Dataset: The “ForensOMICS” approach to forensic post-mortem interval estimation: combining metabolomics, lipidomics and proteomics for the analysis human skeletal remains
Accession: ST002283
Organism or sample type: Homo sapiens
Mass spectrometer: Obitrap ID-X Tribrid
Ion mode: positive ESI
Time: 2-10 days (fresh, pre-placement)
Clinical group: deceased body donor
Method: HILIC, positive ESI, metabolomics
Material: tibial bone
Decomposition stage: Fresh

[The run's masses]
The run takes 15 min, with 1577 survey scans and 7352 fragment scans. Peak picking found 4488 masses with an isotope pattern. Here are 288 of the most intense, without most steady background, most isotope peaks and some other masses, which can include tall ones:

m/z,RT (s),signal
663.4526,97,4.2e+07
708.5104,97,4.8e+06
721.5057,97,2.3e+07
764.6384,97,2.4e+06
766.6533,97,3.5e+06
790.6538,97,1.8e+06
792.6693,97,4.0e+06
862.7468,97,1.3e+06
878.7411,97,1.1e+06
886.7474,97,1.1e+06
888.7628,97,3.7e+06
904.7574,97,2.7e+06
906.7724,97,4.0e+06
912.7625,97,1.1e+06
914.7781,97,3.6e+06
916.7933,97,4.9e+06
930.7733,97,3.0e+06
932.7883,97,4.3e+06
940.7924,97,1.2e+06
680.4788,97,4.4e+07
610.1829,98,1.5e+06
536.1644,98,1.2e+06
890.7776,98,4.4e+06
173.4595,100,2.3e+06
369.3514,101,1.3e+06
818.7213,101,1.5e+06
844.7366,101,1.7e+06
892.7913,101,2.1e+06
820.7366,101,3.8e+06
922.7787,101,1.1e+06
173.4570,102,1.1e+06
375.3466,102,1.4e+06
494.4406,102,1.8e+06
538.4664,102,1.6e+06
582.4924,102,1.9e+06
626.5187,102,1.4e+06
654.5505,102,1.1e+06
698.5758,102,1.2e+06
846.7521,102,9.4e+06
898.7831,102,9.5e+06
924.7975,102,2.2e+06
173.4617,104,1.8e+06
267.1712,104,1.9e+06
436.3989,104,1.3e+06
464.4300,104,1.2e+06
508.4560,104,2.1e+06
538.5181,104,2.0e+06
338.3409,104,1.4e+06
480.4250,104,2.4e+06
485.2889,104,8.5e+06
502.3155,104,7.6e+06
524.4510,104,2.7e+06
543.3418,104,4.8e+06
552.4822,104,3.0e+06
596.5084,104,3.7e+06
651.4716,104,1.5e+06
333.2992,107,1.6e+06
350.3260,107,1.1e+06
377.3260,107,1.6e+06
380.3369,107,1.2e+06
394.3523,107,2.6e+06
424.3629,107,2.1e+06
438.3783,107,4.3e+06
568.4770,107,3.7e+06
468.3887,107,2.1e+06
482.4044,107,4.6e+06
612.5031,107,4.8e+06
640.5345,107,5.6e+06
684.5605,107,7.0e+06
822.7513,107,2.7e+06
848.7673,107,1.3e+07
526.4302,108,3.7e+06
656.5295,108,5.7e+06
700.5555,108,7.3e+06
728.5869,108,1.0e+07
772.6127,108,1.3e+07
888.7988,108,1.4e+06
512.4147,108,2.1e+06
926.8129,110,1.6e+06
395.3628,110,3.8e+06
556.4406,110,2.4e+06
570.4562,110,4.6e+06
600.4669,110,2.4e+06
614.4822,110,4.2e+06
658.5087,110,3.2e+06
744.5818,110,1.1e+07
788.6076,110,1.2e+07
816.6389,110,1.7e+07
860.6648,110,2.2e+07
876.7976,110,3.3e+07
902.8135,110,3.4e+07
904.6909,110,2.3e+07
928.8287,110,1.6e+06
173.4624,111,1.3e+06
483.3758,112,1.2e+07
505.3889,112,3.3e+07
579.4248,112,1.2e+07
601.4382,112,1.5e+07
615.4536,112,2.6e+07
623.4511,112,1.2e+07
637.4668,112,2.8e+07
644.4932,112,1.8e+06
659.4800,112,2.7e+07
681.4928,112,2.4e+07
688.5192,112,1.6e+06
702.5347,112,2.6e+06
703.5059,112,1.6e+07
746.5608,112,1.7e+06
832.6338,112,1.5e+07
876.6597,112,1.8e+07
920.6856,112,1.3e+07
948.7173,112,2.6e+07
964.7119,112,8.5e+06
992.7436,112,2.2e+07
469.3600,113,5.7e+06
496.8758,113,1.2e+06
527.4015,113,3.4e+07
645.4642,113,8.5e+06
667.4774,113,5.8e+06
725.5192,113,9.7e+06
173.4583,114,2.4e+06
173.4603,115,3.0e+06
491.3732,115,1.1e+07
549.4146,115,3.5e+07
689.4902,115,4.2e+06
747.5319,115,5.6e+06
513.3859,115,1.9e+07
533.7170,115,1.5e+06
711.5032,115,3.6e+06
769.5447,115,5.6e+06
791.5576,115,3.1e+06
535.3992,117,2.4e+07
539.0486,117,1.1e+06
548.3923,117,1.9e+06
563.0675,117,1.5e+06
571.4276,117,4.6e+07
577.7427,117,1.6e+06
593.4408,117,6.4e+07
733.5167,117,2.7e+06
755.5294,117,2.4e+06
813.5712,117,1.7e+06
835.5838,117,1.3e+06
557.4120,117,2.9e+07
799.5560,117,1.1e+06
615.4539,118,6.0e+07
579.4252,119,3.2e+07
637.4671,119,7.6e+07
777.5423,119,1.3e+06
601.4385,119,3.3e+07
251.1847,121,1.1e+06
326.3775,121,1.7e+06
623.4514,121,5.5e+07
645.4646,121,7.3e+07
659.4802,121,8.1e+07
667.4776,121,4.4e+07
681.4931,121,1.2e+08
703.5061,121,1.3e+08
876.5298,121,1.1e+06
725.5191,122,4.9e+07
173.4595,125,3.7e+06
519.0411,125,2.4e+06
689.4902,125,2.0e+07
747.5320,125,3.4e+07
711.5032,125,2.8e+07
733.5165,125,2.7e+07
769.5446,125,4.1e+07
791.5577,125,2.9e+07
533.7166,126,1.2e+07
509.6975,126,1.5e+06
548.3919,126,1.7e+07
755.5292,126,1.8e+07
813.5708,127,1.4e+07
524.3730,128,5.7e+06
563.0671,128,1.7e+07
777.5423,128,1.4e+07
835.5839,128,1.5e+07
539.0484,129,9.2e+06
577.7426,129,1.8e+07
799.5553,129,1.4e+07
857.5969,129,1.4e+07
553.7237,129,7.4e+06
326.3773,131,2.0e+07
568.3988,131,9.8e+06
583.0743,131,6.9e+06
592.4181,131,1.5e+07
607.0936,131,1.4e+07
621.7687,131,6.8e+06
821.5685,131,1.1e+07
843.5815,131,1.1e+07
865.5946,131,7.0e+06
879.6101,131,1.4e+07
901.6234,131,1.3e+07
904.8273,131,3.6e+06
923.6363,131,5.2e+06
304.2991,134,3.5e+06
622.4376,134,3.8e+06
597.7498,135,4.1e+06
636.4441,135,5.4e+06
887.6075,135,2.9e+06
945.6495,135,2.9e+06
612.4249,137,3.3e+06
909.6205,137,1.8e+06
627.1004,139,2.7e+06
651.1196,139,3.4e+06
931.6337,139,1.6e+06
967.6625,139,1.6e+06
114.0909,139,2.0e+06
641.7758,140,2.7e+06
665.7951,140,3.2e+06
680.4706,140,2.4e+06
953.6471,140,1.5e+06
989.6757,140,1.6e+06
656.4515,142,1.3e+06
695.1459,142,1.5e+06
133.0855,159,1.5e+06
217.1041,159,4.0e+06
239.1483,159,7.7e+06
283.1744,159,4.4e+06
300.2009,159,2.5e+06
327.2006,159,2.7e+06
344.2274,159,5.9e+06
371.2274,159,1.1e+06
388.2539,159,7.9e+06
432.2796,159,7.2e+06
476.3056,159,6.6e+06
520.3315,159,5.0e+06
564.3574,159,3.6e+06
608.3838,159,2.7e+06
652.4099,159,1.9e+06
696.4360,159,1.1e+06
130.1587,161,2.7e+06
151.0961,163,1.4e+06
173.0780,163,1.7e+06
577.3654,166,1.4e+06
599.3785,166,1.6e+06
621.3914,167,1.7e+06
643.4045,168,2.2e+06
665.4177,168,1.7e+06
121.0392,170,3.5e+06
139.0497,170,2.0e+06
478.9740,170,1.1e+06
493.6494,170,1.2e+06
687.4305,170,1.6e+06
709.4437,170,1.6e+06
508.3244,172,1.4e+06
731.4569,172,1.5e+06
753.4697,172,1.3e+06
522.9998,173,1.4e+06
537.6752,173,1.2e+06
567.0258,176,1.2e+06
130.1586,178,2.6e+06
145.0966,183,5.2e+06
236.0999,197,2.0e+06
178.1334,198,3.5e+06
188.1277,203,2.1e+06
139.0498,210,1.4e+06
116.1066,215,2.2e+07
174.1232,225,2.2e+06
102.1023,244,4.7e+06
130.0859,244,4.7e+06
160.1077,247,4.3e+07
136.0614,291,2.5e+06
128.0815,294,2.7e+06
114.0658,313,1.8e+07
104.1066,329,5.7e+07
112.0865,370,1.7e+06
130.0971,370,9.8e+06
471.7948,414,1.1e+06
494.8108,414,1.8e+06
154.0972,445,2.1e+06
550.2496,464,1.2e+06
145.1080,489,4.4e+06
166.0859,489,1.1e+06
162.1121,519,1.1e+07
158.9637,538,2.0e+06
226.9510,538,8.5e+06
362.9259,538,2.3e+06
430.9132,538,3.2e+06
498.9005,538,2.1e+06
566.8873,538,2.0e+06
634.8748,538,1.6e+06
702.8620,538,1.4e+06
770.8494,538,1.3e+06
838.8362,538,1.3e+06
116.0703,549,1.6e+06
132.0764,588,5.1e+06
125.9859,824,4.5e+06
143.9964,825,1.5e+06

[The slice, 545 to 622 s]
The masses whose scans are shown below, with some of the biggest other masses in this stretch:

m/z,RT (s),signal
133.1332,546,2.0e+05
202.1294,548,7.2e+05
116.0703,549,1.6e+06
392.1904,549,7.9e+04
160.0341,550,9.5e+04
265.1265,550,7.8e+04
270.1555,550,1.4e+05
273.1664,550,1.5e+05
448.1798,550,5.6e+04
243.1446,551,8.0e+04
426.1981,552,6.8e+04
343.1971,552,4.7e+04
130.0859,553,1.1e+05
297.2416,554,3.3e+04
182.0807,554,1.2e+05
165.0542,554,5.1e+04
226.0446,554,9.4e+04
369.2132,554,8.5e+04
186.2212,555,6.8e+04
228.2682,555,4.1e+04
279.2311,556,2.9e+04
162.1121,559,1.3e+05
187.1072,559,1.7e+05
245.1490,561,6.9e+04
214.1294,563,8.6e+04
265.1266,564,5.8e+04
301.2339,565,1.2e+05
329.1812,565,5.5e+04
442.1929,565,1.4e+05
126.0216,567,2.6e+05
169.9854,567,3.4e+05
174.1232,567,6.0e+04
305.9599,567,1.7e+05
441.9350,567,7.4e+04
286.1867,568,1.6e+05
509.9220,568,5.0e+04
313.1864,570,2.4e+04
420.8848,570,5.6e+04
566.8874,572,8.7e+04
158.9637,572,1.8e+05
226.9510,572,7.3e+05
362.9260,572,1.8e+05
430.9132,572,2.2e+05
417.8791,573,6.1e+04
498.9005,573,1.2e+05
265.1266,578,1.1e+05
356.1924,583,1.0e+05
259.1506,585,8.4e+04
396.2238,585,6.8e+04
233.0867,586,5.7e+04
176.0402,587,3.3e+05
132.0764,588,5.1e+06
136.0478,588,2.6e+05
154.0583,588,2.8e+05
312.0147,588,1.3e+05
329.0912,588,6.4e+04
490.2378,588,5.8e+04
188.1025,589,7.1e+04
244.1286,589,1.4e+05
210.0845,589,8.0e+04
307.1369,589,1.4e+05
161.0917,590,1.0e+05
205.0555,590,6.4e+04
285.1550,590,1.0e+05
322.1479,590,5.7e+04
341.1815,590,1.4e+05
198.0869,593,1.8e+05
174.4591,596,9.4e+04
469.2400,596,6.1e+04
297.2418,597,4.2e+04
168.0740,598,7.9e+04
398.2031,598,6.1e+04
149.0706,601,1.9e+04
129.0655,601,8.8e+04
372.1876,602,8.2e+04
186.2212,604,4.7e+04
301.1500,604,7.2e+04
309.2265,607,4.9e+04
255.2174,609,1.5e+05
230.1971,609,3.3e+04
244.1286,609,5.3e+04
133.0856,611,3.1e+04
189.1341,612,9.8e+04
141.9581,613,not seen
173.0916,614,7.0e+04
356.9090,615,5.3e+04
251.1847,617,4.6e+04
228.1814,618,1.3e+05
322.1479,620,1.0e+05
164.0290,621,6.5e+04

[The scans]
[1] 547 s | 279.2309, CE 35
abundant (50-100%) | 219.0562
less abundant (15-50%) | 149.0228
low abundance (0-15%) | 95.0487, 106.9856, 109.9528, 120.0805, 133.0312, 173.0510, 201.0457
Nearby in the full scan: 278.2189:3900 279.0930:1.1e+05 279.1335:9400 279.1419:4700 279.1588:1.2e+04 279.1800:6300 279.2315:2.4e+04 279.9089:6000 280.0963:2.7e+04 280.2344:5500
Ion formula C18H31O2+; adduct and structure open. This ion alone may not settle the call. The spectrum may be mixed.

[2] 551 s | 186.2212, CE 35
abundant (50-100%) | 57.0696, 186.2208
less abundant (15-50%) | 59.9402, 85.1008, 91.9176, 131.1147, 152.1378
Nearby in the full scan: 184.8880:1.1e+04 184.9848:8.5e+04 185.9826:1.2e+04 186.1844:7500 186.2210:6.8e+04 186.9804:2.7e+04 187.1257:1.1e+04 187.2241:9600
Ion formula C12H28N+; adduct and structure open. Estimated probability 1.00. Likely class: Organonitrogen compounds.
Fragment ions:
m/z 57.0696 C4H9+
m/z 85.1008 C6H13+
m/z 186.2208 C12H28N+ (precursor)

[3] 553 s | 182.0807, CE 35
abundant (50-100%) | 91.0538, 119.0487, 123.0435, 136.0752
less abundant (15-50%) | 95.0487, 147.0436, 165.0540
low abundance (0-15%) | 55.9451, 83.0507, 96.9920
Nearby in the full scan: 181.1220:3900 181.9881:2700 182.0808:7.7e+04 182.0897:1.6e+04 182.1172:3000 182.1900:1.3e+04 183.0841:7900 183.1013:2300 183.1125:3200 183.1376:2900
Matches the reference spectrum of Tyrosine. Formula C9H11NO3, ion [M+H]+, structure NC(Cc1ccc(O)cc1)C(=O)O. Class: Carboxylic acids and derivatives.
Fragment ions:
m/z 91.0538 C7H7+
m/z 95.0487 C6H7O+
m/z 119.0487 C8H7O+
m/z 123.0435 C7H7O2+
m/z 136.0752 C8H10NO+
m/z 147.0436 C9H7O2+
m/z 165.0540 C9H9O3+

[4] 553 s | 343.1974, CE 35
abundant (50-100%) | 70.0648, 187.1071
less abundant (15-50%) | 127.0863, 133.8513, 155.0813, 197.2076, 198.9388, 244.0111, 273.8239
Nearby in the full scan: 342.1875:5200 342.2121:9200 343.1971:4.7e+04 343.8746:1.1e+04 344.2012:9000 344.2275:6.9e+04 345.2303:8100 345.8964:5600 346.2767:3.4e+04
Likely formula C15H26N4O5 ([M+H]+, ion C15H27N4O5+). Estimated probability 0.94. Likely class: Polypeptides.
Chance of each structure for C15H26N4O5 [M+H]+:
CC(NC(=O)C1CCCN1C(=O)CNC(=O)C(N)C(C)C)C(=O)O (in silico) 23%
something else 77%
Fragment ions:
m/z 70.0648 C4H8N+
m/z 127.0863 C6H11N2O+
m/z 155.0813 C7H11N2O2+
m/z 187.1071 C8H15N2O3+

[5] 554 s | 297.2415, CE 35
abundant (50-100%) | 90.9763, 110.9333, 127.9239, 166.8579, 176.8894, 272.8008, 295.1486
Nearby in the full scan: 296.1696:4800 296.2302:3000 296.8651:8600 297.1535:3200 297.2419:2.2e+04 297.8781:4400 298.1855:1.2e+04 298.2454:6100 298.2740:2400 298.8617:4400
Ion formula C18H33O3+; adduct and structure open. A better scan would help confirm this. Some main peaks are unassigned, so the spectrum may be mixed.

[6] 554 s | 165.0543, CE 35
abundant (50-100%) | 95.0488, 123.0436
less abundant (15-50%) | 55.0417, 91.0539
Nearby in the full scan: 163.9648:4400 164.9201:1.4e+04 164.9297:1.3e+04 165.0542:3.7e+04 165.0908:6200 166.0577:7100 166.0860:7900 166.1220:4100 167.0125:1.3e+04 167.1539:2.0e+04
Comes out with scan 3, and the two masses fit one molecule, C9H11NO3, as [M+H]+ there and [M+H-NH3]+ here. That would make the ion C9H9O3+.
Fragment ions:
m/z 91.0539 C7H7+
m/z 95.0488 C6H7O+
m/z 123.0436 C7H7O2+

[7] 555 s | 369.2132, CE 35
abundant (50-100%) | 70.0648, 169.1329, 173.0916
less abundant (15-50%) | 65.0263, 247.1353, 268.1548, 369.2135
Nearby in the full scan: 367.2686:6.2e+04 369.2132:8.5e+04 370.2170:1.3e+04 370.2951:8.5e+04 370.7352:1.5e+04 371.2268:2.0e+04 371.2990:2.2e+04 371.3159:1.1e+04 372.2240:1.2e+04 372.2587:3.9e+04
Likely formula C17H28N4O5 ([M+H]+, ion C17H29N4O5+). Estimated probability 0.97. Likely class: Polypeptides.
Chance of each structure for C17H28N4O5 [M+H]+:
CC(C)C(NC(=O)C1CCCN1)C(=O)N1CCCC1C(=O)NCC(=O)O (in silico) 15%
something else 85%
Fragment ions:
m/z 65.0263 C4H3N+•
m/z 70.0648 C4H8N+
m/z 169.1329 C9H17N2O+
m/z 173.0916 C7H13N2O3+
m/z 369.2135 C17H29N4O5+ (precursor)

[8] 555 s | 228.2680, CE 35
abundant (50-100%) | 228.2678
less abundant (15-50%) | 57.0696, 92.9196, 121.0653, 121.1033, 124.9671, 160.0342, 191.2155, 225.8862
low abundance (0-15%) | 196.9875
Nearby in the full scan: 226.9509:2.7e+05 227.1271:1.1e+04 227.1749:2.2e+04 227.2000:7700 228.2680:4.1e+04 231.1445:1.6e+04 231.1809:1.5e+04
Best ion formula, uncertain: C15H34N+. Some main peaks are unassigned, so the spectrum may be mixed.

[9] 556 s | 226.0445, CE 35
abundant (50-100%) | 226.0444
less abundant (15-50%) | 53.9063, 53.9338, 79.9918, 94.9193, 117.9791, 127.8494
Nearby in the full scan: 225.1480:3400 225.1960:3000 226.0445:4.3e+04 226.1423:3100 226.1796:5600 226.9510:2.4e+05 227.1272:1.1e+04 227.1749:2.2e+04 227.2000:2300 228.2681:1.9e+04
Elutes with scan 3, and together they fit one molecule, C9H11NO3, as [M+H]+ there and [M+2Na-H]+ here. Without that clue: Likely inorganic or metal-containing ion. Estimated probability 0.65.

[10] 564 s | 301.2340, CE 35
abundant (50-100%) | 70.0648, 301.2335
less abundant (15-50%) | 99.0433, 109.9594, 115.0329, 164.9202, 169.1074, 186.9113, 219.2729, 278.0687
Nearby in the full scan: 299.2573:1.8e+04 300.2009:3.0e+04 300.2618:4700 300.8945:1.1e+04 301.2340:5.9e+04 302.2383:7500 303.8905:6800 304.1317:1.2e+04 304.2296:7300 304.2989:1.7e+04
Ion formula C13H29N6O2+; adduct and structure open. A better scan would help confirm this.

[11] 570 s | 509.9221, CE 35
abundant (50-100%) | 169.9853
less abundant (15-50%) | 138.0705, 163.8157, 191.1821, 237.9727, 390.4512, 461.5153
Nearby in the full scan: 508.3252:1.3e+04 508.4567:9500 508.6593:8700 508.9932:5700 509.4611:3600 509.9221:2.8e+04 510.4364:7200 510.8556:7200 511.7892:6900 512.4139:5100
Likely inorganic or metal-containing ion. Estimated probability 0.65.

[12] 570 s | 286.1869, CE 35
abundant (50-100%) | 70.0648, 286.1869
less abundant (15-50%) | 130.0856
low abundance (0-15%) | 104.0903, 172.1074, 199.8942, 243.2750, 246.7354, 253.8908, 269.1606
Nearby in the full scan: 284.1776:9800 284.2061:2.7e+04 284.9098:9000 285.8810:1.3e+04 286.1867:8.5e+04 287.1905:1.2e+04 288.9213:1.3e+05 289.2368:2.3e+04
Likely formula C12H23N5O3 ([M+H]+, ion C12H24N5O3+). Estimated probability 0.95. Likely class: Carboxylic acids and derivatives.
Fragment ions:
m/z 70.0648 C4H8N+
m/z 130.0856 C6H12NO2+
m/z 172.1074 C7H14N3O2+
m/z 269.1606 C12H21N4O3+
m/z 286.1869 C12H24N5O3+ (precursor)

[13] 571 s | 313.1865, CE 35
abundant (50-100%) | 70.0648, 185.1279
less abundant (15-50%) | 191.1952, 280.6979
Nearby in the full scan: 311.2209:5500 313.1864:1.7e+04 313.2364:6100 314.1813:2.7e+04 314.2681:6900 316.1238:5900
Likely formula C14H24N4O4 ([M+H]+, ion C14H25N4O4+). A better scan would help confirm this. Estimated probability 0.91.
Chance of each structure for C14H24N4O4 [M+H]+:
CC(N)C(=O)NCC(=O)N1CCCC1C(=O)N1CCOCC1 (in silico) 13%
something else 87%
Fragment ions:
m/z 70.0648 C4H8N+
m/z 185.1279 C9H17N2O2+

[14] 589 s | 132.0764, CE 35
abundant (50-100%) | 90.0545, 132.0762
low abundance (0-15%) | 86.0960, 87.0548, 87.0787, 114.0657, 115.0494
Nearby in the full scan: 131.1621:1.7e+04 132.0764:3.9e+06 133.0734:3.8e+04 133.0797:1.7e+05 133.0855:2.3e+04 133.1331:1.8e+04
Level 2: Creatine | C4H9N3O2 | [M+H]+ | CN(CC(=O)O)C(=N)N. Compound class: Organic acids and derivatives > Carboxylic acids and derivatives.
Fragment ions:
m/z 87.0548 C3H7N2O+
m/z 90.0545 C3H8NO2+
m/z 114.0657 C4H8N3O+
m/z 115.0494 C4H7N2O2+
m/z 132.0762 C4H10N3O2+ (precursor)

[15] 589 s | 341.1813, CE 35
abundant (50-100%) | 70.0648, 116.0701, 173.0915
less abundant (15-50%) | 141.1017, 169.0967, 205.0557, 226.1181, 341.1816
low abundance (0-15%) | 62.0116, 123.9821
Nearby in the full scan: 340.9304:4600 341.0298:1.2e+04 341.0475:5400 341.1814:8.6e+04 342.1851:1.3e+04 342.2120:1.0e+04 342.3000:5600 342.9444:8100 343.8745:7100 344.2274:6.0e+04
Likely formula C15H24N4O5 ([M+H]+, ion C15H25N4O5+). Estimated probability 0.98. Likely class: Polypeptides.
Chance of each structure for C15H24N4O5 [M+H]+:
CC(NC(=O)C1CCCN1)C(=O)NCC(=O)N1CCCC1C(=O)O (in silico) 23%
something else 77%
Fragment ions:
m/z 70.0648 C4H8N+
m/z 116.0701 C5H10NO2+
m/z 141.1017 C7H13N2O+
m/z 169.0967 C8H13N2O2+
m/z 173.0915 C7H13N2O3+
m/z 205.0557 C5H9N4O5+
m/z 226.1181 C10H16N3O3+
m/z 341.1816 C15H25N4O5+ (precursor)

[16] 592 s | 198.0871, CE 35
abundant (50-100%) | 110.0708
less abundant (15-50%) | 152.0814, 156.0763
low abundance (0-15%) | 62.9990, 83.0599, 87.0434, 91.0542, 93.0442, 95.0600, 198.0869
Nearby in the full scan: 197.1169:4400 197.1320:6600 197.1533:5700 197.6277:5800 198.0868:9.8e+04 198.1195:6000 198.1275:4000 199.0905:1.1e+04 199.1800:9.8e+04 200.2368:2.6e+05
[M+H]+ of N-Acetylhistidine (C8H11N3O3); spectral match. CC(=O)NC(Cc1c[nH]cn1)C(=O)O. Belongs to Organic acids and derivatives / Carboxylic acids and derivatives.
Fragment ions:
m/z 83.0599 C4H7N2+ from *Cc1c[nH]cn1
m/z 93.0442 C5H5N2+
m/z 95.0600 C5H7N2+
m/z 110.0708 C5H8N3+ histidine immonium
m/z 152.0814 C7H10N3O+
m/z 156.0763 C6H10N3O2+
m/z 198.0869 C8H12N3O3+ (precursor)

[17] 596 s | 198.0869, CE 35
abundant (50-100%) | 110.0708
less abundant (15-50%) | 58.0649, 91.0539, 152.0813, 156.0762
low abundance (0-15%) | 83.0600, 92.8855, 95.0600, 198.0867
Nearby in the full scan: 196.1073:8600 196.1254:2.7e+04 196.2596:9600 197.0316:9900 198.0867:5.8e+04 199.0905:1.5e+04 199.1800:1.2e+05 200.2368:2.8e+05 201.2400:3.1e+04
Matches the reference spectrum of N-Acetylhistidine. Formula C8H11N3O3, ion [M+H]+, structure CC(=O)NC(Cc1c[nH]cn1)C(=O)O. Class: Organic acids and derivatives / Carboxylic acids and derivatives.
Fragment ions:
m/z 83.0600 C4H7N2+ from *Cc1c[nH]cn1
m/z 95.0600 C5H7N2+
m/z 110.0708 C5H8N3+ histidine immonium
m/z 152.0813 C7H10N3O+
m/z 156.0762 C6H10N3O2+
m/z 198.0867 C8H12N3O3+ (precursor)

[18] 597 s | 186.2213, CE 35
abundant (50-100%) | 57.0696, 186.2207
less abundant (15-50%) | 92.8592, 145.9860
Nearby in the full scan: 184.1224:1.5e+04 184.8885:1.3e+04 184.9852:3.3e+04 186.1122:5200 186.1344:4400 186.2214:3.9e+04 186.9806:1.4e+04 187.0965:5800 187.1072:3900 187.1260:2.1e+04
Ion formula C12H28N+; adduct and structure open. Estimated probability 0.98. Likely class: Organonitrogen compounds.
Fragment ions:
m/z 57.0696 C4H9+
m/z 186.2207 C12H28N+ (precursor)

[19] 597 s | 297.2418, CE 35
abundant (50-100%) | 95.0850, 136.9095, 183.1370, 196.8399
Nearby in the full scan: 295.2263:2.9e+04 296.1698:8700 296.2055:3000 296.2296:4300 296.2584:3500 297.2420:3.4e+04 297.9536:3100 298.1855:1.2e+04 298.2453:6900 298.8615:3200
Ion formula C18H33O3+; adduct and structure open. Estimated probability 0.92.
Fragment ions:
m/z 95.0850 C7H11+
m/z 183.1370 C11H19O2+

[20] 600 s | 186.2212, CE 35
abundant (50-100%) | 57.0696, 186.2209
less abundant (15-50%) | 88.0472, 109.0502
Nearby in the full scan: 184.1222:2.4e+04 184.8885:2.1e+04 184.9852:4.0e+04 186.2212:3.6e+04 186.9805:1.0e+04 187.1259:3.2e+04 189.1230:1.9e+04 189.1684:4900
Ion formula C12H28N+; adduct and structure open. Estimated probability 0.99. Likely class: Organonitrogen compounds.
Fragment ions:
m/z 57.0696 C4H9+
m/z 186.2209 C12H28N+ (precursor)

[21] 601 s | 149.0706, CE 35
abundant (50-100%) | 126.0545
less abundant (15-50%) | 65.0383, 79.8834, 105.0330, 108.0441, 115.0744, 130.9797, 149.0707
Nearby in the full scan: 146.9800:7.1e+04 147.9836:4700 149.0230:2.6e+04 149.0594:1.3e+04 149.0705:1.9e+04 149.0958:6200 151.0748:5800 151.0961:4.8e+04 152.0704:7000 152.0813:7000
Best ion formula, uncertain: C8H9N2O+. The spectrum may be mixed.

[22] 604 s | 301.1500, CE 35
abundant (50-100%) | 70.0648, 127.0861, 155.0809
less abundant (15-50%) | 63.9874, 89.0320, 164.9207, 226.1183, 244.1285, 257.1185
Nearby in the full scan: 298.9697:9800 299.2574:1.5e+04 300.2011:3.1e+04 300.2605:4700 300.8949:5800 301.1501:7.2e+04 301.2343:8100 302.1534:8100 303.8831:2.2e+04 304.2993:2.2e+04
Likely formula C12H20N4O5 ([M+H]+, ion C12H21N4O5+). Estimated probability 0.95. Likely class: Polypeptides.
Chance of each structure for C12H20N4O5 [M+H]+:
CC(NC(=O)C1CCCN1C(=O)CN)C(=O)NCC(=O)O (in silico) 14%
something else 86%
Fragment ions:
m/z 70.0648 C4H8N+
m/z 127.0861 C6H11N2O+
m/z 155.0809 C7H11N2O2+
m/z 226.1183 C10H16N3O3+
m/z 244.1285 C10H18N3O4+

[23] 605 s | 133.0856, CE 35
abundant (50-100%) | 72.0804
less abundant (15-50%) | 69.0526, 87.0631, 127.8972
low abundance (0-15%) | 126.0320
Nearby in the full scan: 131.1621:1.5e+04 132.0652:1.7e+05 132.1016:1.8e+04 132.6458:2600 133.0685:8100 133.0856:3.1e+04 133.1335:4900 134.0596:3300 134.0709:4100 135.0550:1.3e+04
Ion formula C6H13O3+; adduct and structure open. Some main peaks are unassigned, so the spectrum may be mixed.

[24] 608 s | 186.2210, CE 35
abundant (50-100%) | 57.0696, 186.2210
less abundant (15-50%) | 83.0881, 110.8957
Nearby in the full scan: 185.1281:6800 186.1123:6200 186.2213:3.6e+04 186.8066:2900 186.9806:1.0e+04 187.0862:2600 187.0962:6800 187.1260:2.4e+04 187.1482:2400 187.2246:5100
Ion formula C12H28N+; adduct and structure open. Estimated probability 1.00. Likely class: Organonitrogen compounds.
Fragment ions:
m/z 57.0696 C4H9+
m/z 186.2210 C12H28N+ (precursor)

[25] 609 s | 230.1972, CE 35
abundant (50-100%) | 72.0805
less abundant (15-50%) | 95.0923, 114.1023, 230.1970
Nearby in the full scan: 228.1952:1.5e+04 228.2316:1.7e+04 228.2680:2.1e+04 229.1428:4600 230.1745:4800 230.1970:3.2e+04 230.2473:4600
Best ion formula, uncertain: C10H24N5O+. Estimated probability 0.59.
Fragment ions:
m/z 72.0805 C4H10N+
m/z 114.1023 C5H12N3+
m/z 230.1970 C10H24N5O+ (precursor)

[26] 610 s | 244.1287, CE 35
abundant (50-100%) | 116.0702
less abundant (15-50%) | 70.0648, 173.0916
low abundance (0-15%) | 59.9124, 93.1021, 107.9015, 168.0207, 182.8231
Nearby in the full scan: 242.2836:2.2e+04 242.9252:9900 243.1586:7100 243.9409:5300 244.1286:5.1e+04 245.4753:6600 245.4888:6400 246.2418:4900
[M+H]+ of C10H17N3O4; a weak lead is alanylglycyl-proline, CC(N)C(=O)NCC(=O)N1CCCC1C(=O)O or something close to it. Estimated probability 0.61.
Fragment ions:
m/z 70.0648 C4H8N+
m/z 116.0702 C5H10NO2+
m/z 173.0916 C7H13N2O3+

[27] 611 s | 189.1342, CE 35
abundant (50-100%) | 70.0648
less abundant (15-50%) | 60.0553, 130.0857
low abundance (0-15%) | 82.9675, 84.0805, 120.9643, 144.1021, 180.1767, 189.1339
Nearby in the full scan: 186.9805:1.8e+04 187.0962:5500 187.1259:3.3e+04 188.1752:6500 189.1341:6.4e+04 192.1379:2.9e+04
Likely formula C7H16N4O2 ([M+H]+, ion C7H17N4O2+). Estimated probability 0.98. Likely class: Carboxylic acids and derivatives.
Chance of each structure for C7H16N4O2 [M+H]+:
Arginine methyl ester, COC(=O)C(N)CCCN=C(N)N 22%
something else 78%
Fragment ions:
m/z 70.0648 C4H8N+
m/z 84.0805 C5H10N+
m/z 130.0857 C6H12NO2+
m/z 189.1339 C7H17N4O2+ (precursor)

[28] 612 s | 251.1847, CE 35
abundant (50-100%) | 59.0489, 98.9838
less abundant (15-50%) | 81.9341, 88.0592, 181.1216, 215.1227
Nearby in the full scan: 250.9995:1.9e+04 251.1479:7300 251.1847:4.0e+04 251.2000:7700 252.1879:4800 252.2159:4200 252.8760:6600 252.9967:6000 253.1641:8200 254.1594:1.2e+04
[M+H]+ of C12H26O5; best candidate, uncertain: Tetrapropylene glycol, CC(O)COC(C)COC(C)COC(C)CO. A better scan would help confirm this. Estimated probability 0.60.
Chance of each structure for C12H26O5 [M+H]+:
Tetrapropylene glycol, CC(O)COC(C)COC(C)COC(C)CO 60%
CC(O)COC(C)COCC(C)OCC(C)O 5%
something else 35%
Fragment ions:
m/z 59.0489 C3H7O+
m/z 181.1216 C11H17O2+

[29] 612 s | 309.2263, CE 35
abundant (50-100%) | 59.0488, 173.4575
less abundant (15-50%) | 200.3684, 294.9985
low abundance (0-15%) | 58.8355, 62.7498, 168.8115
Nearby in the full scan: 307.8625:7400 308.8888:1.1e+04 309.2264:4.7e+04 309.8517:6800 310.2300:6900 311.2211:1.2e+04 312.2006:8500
[M+H]+ of C15H32O6; best candidate, uncertain: PPG (5), CC(O)COC(C)COC(C)COC(C)COC(C)CO. Some main peaks are unassigned, so the spectrum may be mixed.

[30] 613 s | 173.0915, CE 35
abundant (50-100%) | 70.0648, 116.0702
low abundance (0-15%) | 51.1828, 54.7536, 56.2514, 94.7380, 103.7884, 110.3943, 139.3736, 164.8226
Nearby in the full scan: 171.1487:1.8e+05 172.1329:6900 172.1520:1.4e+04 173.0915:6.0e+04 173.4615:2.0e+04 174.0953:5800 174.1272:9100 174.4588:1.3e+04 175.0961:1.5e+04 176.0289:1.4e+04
Likely formula C7H12N2O3 ([M+H]+, ion C7H13N2O3+). Estimated probability 0.77. Likely class: Carboxylic acids and derivatives.
Chance of each structure for C7H12N2O3 [M+H]+:
Glycyl-L-proline, NCC(=O)N1CCCC1C(=O)O 48%
something else 52%
Fragment ions:
m/z 70.0648 C4H8N+
m/z 116.0702 C5H10NO2+

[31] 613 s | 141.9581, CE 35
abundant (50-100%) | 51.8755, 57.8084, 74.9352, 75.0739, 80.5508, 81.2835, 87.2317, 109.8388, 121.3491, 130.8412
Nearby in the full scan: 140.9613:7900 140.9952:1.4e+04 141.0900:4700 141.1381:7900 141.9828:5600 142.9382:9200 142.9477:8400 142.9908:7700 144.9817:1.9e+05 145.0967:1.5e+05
Likely inorganic or metal-containing ion. A better scan would help confirm this. Estimated probability 0.74.

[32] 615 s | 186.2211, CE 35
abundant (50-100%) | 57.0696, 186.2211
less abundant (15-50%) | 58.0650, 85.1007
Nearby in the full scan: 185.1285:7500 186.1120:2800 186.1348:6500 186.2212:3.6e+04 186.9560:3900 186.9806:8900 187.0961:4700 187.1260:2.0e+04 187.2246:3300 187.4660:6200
Ion formula C12H28N+; adduct and structure open. Estimated probability 1.00. Likely class: Organonitrogen compounds.
Fragment ions:
m/z 57.0696 C4H9+
m/z 58.0650 C3H8N+
m/z 85.1007 C6H13+
m/z 186.2211 C12H28N+ (precursor)

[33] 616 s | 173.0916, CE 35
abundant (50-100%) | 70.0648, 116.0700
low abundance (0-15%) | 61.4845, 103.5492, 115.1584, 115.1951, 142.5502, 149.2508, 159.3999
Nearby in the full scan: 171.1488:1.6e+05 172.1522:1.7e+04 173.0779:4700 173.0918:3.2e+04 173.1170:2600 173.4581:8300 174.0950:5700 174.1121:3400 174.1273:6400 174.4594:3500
Ion formula C7H13N2O3+; adduct and structure open. Estimated probability 1.00. Likely class: Carboxylic acids and derivatives. May be an in-source fragment.
Fragment ions:
m/z 70.0648 C4H8N+
m/z 116.0700 C5H10NO2+

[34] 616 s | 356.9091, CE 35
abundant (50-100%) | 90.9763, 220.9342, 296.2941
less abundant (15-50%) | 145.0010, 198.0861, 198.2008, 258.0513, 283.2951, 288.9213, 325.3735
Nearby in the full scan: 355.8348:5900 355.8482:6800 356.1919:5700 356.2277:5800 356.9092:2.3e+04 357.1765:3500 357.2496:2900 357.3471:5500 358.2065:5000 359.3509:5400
Likely inorganic or metal-containing ion. A better scan would help confirm this. Estimated probability 0.78.

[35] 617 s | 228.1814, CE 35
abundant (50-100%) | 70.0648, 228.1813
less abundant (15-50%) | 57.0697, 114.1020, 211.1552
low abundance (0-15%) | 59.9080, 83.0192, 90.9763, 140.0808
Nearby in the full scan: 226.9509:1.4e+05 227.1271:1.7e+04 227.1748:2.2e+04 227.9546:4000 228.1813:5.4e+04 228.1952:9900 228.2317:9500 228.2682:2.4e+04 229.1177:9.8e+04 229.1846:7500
Likely formula C10H21N5O ([M+H]+, ion C10H22N5O+). Estimated probability 0.94. Likely class: Carboxylic acids and derivatives.
Chance of each structure for C10H21N5O [M+H]+:
N=C(N)NCCCCNC(=O)C1CCCN1 (in silico) 16%
something else 84%
Fragment ions:
m/z 57.0697 C4H9+
m/z 70.0648 C4H8N+
m/z 114.1020 C5H12N3+
m/z 140.0808 C6H10N3O+
m/z 211.1552 C10H19N4O+
m/z 228.1813 C10H22N5O+ (precursor)

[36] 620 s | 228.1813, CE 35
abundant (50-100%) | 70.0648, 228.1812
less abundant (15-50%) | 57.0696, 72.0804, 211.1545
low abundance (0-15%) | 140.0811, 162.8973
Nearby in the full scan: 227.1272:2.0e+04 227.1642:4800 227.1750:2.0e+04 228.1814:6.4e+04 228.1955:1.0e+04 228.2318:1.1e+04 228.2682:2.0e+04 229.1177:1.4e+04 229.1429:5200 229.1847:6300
Likely formula C10H21N5O ([M+H]+, ion C10H22N5O+). Estimated probability 0.96. Likely class: Carboxylic acids and derivatives.
Chance of each structure for C10H21N5O [M+H]+:
N=C(N)NCCCCNC(=O)C1CCCN1 (in silico) 16%
something else 84%
Fragment ions:
m/z 57.0696 C4H9+
m/z 70.0648 C4H8N+
m/z 72.0804 C4H10N+
m/z 140.0811 C6H10N3O+
m/z 211.1545 C10H19N4O+
m/z 228.1812 C10H22N5O+ (precursor)

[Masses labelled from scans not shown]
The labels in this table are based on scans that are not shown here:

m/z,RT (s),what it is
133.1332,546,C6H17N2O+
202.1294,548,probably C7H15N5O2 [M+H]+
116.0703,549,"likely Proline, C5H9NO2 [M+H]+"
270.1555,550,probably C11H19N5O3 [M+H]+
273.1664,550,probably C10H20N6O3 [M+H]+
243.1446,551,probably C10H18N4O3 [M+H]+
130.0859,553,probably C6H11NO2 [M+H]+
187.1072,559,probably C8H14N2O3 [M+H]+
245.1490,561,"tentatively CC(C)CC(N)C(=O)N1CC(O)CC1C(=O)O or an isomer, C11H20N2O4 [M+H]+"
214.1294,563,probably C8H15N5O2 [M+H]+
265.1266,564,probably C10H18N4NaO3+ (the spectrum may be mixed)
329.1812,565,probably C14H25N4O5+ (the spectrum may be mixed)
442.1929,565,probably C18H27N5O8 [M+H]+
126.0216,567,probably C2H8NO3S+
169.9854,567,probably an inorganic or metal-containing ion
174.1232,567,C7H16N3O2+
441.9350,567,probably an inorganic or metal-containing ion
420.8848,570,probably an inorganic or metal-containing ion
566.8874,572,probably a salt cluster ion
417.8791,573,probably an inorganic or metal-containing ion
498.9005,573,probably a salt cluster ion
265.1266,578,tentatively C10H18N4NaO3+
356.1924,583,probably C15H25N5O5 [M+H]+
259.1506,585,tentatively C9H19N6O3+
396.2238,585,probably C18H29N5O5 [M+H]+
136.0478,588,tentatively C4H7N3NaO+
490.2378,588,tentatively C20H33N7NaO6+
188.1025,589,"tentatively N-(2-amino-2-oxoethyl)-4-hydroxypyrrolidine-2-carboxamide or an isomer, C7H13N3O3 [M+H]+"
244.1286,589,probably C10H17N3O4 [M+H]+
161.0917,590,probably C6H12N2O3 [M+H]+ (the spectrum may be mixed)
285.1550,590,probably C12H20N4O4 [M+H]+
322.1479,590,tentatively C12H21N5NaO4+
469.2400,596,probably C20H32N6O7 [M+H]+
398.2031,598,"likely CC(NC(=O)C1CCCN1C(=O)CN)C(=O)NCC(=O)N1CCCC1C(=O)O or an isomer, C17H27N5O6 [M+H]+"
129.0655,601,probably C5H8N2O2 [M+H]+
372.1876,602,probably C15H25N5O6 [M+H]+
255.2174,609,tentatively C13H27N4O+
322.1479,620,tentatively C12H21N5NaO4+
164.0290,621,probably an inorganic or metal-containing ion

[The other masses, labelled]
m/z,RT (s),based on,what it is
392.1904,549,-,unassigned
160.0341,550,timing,probably [M+2Na-H]+ of the molecule that gives 116.0703 (likely Proline)
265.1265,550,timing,probably [M+Na]+ of the molecule that gives 243.1446 (C10H18N4O3)
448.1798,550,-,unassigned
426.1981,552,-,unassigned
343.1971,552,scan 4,probably C15H26N4O5 [M+H]+
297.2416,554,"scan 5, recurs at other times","probably C18H33O3+ (the spectrum may be mixed) (perhaps background, or a peak's tail)"
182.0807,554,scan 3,"putatively Tyrosine, C9H11NO3 [M+H]+"
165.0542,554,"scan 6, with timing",probably [M+H-NH3]+ of the molecule that gives 182.0807 (putatively Tyrosine)
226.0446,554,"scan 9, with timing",probably [M+2Na-H]+ of the molecule that gives 182.0807 (putatively Tyrosine)
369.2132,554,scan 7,probably C17H28N4O5 [M+H]+
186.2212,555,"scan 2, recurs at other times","C12H28N+ (perhaps background, or a peak's tail)"
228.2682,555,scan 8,tentatively C15H34N+ (the spectrum may be mixed)
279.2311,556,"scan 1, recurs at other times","probably C18H31O2+ (the spectrum may be mixed) (perhaps background, or a peak's tail)"
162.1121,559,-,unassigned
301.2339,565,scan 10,probably C13H29N6O2+
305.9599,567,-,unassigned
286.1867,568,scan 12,probably C12H23N5O3 [M+H]+
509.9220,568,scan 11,probably an inorganic or metal-containing ion
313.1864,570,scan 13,probably C14H24N4O4 [M+H]+
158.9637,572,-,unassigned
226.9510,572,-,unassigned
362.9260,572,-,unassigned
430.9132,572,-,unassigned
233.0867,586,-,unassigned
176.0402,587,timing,probably [M+2Na-H]+ of the molecule that gives 132.0764 (putatively Creatine)
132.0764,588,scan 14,"putatively Creatine, C4H9N3O2 [M+H]+"
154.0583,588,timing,probably [M+Na]+ of the molecule that gives 132.0764 (putatively Creatine)
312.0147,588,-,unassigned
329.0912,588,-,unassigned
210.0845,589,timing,probably [M+Na]+ of the molecule that gives 188.1025 (C7H13N3O3)
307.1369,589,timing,probably [M+Na]+ of the molecule that gives 285.1550 (C12H20N4O4)
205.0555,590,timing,probably an in-source fragment of the molecule that gives 341.1815 (C15H24N4O5)
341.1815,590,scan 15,probably C15H24N4O5 [M+H]+
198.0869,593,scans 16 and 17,"putatively N-Acetylhistidine, C8H11N3O3 [M+H]+"
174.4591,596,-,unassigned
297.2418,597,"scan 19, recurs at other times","C18H33O3+ (perhaps background, or a peak's tail)"
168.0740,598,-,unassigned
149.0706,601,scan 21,tentatively C8H9N2O+ (the spectrum may be mixed)
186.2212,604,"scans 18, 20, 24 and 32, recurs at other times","C12H28N+ (perhaps background, or a peak's tail)"
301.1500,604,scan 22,probably C12H20N4O5 [M+H]+
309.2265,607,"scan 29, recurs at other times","tentatively PPG (5), C15H32O6 [M+H]+ (the spectrum may be mixed), usually a lab contaminant (perhaps background, or a peak's tail)"
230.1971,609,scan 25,tentatively C10H24N5O+
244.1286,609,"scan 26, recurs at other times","tentatively alanylglycyl-proline or an isomer, C10H17N3O4 [M+H]+ (perhaps background, or a peak's tail)"
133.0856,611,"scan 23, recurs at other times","probably C6H13O3+ (the spectrum may be mixed) (perhaps background, or a peak's tail)"
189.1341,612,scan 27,probably C7H16N4O2 [M+H]+
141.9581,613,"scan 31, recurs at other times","probably an inorganic or metal-containing ion (not in the survey scan, so doubtful) (perhaps background, or a peak's tail)"
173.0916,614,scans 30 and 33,probably C7H12N2O3 [M+H]+
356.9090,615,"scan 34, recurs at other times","probably an inorganic or metal-containing ion (perhaps background, or a peak's tail)"
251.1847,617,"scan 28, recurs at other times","tentatively Tetrapropylene glycol, C12H26O5 [M+H]+, usually a lab contaminant (perhaps background, or a peak's tail)"
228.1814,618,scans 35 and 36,probably C10H21N5O [M+H]+

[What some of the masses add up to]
- At 549 s, 2 masses probably come from one molecule, likely Proline (C5H9NO2): 116.0703 [M+H]+ and 160.0341 [M+2Na-H]+.
- At 551 s, 2 masses probably come from one molecule, C10H18N4O3: 243.1446 [M+H]+ and 265.1265 [M+Na]+.
- At 554 s, 3 masses probably come from one molecule, putatively Tyrosine (C9H11NO3): 182.0807 [M+H]+, 226.0446 [M+2Na-H]+ and 165.0542 [M+H-NH3]+.
- At 588 s, 3 masses probably come from one molecule, putatively Creatine (C4H9N3O2): 132.0764 [M+H]+, 154.0583 [M+Na]+ and 176.0402 [M+2Na-H]+.
- At 589 s, 2 masses probably come from one molecule, tentatively N-(2-amino-2-oxoethyl)-4-hydroxypyrrolidine-2-carboxamide or an isomer (C7H13N3O3): 188.1025 [M+H]+ and 210.0845 [M+Na]+.
- At 590 s, 2 masses probably come from one molecule, C12H20N4O4: 285.1550 [M+H]+ and 307.1369 [M+Na]+.
- At 590 s, 2 masses probably come from one molecule, C15H24N4O5: 341.1815 [M+H]+ and 205.0555 fragment.